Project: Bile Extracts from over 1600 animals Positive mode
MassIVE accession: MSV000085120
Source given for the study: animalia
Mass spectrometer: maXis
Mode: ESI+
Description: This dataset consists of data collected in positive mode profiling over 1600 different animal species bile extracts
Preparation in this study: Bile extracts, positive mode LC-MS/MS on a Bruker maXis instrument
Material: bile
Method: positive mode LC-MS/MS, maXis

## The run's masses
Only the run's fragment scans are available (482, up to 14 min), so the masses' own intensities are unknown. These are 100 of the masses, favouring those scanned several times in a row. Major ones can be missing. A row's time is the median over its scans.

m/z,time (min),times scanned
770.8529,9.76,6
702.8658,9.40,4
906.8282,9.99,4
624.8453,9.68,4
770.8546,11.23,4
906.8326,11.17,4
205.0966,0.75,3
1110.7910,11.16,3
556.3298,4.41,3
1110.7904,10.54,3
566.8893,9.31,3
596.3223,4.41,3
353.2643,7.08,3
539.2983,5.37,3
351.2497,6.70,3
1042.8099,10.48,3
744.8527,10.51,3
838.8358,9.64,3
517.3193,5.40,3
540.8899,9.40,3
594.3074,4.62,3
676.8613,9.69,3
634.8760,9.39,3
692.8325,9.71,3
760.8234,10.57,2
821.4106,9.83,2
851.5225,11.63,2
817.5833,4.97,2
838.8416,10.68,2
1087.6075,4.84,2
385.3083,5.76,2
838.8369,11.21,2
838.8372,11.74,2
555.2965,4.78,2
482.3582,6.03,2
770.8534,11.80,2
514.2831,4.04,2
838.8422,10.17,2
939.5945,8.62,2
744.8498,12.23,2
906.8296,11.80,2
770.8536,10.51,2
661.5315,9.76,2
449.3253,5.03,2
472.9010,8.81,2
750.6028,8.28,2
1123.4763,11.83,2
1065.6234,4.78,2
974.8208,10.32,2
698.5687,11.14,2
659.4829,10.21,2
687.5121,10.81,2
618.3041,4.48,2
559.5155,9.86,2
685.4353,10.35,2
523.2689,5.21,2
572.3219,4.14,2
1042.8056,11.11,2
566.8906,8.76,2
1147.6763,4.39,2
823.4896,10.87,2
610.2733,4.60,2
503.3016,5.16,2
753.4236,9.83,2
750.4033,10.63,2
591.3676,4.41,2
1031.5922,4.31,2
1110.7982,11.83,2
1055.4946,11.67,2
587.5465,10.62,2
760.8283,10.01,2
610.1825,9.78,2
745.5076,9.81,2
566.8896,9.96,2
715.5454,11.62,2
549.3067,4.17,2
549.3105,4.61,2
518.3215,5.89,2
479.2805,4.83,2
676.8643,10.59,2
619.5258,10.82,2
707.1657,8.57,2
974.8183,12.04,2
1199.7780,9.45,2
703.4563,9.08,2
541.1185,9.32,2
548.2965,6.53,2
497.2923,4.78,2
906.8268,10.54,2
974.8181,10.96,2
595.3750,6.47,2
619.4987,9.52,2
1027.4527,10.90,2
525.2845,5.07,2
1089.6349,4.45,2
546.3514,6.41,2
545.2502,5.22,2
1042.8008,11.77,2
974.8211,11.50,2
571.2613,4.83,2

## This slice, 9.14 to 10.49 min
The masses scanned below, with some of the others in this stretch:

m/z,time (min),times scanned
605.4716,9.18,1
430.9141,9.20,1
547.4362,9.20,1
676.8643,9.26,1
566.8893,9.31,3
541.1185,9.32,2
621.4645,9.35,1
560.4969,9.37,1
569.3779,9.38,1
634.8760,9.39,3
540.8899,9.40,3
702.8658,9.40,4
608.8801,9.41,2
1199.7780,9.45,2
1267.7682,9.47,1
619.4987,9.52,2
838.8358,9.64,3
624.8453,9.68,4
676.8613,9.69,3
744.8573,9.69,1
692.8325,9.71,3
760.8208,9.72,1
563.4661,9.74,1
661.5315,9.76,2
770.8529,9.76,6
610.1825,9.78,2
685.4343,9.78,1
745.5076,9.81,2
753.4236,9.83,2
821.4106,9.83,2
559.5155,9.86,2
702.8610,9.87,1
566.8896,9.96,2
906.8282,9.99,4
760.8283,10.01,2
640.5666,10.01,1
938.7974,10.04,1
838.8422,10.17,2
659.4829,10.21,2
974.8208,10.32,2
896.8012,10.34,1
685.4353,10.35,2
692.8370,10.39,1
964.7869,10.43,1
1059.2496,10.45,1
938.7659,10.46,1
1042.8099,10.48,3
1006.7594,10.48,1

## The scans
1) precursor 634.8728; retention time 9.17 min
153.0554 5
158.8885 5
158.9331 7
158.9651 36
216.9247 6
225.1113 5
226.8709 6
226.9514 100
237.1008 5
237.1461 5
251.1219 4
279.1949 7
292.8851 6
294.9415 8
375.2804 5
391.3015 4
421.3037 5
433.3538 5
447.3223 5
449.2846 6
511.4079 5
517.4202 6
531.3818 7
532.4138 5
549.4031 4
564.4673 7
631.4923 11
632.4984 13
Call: Likely salt cluster ion. A better scan would help confirm this.

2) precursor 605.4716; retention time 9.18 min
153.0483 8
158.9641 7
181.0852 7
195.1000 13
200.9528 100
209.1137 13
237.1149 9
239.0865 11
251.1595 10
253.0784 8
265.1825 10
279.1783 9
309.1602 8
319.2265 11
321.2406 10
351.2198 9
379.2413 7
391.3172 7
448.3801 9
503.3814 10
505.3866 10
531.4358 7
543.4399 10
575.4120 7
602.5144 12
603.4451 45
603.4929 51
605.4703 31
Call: Best ion formula, uncertain: C37H65O6+. A better scan would help confirm this. Some main peaks are unassigned, so the spectrum may be mixed.

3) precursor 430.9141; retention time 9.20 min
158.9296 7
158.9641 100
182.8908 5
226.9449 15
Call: Likely salt cluster ion.

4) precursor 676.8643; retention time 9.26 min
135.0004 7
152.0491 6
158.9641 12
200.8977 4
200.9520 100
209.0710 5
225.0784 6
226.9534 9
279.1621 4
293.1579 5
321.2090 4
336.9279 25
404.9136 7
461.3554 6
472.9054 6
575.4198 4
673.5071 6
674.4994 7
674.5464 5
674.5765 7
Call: Likely inorganic or metal-containing ion. A better scan would help confirm this.

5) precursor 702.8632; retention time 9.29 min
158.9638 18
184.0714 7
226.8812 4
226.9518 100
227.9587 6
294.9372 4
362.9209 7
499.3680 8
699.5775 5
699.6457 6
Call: Likely salt cluster ion. A better scan would help confirm this.

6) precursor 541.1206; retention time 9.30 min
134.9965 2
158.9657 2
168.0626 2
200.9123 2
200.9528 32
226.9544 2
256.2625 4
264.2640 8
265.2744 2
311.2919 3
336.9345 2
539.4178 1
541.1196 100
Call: Likely siloxane background ion. A better scan would help confirm this.

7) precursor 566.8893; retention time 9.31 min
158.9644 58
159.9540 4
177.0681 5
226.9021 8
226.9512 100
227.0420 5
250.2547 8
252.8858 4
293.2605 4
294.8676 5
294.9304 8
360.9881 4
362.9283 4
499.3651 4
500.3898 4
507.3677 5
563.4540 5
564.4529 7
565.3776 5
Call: Likely salt cluster ion.

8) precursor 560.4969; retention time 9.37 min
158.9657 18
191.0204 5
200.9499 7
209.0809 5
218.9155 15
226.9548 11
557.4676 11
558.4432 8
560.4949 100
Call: Likely inorganic or metal-containing ion. A better scan would help confirm this.

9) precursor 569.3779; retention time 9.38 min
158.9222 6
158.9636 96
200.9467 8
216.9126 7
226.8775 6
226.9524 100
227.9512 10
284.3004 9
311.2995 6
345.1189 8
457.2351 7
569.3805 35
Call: Best ion formula, uncertain: C33H54NaO6+. Another ion of the same compound would help confirm this. Some main peaks are unassigned, so the spectrum may be mixed.

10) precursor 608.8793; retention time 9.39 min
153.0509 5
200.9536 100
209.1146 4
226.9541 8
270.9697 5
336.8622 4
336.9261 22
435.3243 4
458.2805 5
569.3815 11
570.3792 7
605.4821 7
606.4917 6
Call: Likely inorganic or metal-containing ion.

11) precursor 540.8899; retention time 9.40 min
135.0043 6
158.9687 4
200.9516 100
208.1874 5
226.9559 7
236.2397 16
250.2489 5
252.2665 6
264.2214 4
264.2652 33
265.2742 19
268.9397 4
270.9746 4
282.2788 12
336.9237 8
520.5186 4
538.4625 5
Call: Likely inorganic or metal-containing ion. A better scan would help confirm this.

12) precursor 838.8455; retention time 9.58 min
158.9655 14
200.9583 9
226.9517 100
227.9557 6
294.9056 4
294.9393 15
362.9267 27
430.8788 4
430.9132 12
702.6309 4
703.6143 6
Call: Probably not a sample metabolite as such: salt cluster ion, C12H8O20F6Na11+.

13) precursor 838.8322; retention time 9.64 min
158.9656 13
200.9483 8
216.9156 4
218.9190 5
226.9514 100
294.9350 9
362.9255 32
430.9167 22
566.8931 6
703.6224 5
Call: Probably not a sample metabolite as such: salt cluster ion, C12H12O24Na13+.

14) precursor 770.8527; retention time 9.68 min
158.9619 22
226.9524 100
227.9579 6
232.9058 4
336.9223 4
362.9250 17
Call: Likely salt cluster ion.

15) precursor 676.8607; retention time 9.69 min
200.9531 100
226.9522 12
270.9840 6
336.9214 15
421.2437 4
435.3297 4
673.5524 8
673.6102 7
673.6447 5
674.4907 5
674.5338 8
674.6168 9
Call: Likely inorganic or metal-containing ion. A better scan would help confirm this.

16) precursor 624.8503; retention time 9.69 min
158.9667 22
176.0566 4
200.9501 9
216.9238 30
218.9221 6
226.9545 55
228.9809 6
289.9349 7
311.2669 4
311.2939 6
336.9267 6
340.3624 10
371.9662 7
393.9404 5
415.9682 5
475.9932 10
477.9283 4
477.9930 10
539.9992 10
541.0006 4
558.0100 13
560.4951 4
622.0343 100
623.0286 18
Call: Likely inorganic or metal-containing ion. A better scan would help confirm this.

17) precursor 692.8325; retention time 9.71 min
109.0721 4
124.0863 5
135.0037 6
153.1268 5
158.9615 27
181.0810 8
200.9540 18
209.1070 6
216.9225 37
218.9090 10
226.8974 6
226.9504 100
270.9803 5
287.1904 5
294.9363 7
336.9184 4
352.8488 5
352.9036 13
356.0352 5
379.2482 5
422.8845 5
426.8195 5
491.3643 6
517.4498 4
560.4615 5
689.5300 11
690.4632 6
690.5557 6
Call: Likely inorganic or metal-containing ion. A better scan would help confirm this.

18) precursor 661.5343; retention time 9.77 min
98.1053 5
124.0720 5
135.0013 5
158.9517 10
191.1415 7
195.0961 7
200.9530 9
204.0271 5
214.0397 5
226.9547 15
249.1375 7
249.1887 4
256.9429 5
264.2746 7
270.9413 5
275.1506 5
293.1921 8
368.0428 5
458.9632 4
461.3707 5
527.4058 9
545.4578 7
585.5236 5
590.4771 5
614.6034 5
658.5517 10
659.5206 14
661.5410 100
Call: Best ion formula, uncertain: C41H73O6+. A better scan would help confirm this.

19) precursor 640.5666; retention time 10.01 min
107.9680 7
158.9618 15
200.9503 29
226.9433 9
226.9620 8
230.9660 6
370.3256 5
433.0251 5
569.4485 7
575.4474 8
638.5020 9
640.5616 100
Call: Best ion formula, uncertain: C40H75NNaO3+. Another ion of the same compound would help confirm this.

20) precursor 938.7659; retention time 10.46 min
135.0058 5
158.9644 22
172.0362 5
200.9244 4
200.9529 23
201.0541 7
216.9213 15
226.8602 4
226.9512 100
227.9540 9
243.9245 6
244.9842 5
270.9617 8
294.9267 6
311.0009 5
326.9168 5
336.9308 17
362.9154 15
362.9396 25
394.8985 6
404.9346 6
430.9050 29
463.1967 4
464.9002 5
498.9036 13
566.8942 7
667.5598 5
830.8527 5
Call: Probably not a sample metabolite as such: salt cluster ion, C10H17O27P2Na10K2+. A better scan would help confirm this.

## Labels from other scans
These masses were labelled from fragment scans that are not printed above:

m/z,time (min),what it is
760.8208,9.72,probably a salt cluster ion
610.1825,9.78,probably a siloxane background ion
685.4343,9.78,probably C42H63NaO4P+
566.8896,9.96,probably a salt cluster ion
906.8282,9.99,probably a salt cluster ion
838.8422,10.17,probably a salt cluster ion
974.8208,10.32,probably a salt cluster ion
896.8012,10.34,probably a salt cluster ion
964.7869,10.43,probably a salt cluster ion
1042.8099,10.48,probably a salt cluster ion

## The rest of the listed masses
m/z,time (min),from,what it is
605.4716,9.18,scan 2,tentatively C37H65O6+ (the spectrum may be mixed)
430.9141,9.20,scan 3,probably a salt cluster ion
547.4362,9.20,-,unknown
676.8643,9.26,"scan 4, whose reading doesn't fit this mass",unknown
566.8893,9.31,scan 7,probably a salt cluster ion
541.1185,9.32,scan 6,probably a siloxane background ion
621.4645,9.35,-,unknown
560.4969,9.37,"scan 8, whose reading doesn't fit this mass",unknown
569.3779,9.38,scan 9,tentatively C33H54NaO6+ (the spectrum may be mixed)
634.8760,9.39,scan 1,probably a salt cluster ion
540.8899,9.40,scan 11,probably an inorganic or metal-containing ion
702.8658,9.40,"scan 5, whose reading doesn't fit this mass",unknown
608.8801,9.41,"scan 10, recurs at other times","probably an inorganic or metal-containing ion (perhaps background, or a peak's tail)"
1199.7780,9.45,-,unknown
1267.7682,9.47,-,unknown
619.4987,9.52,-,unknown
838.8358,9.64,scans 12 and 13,probably a salt cluster ion
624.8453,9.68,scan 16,probably an inorganic or metal-containing ion
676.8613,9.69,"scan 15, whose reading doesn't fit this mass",unknown
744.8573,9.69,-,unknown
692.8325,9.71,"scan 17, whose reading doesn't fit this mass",unknown
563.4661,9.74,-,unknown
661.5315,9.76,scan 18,tentatively C41H73O6+
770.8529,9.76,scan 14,probably a salt cluster ion
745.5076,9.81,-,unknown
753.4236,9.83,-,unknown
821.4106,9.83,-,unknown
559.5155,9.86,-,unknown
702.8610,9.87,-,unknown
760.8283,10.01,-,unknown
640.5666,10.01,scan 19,tentatively C40H75NNaO3+
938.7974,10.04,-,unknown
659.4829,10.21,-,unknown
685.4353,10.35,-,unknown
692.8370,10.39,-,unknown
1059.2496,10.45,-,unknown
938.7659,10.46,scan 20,probably a salt cluster ion
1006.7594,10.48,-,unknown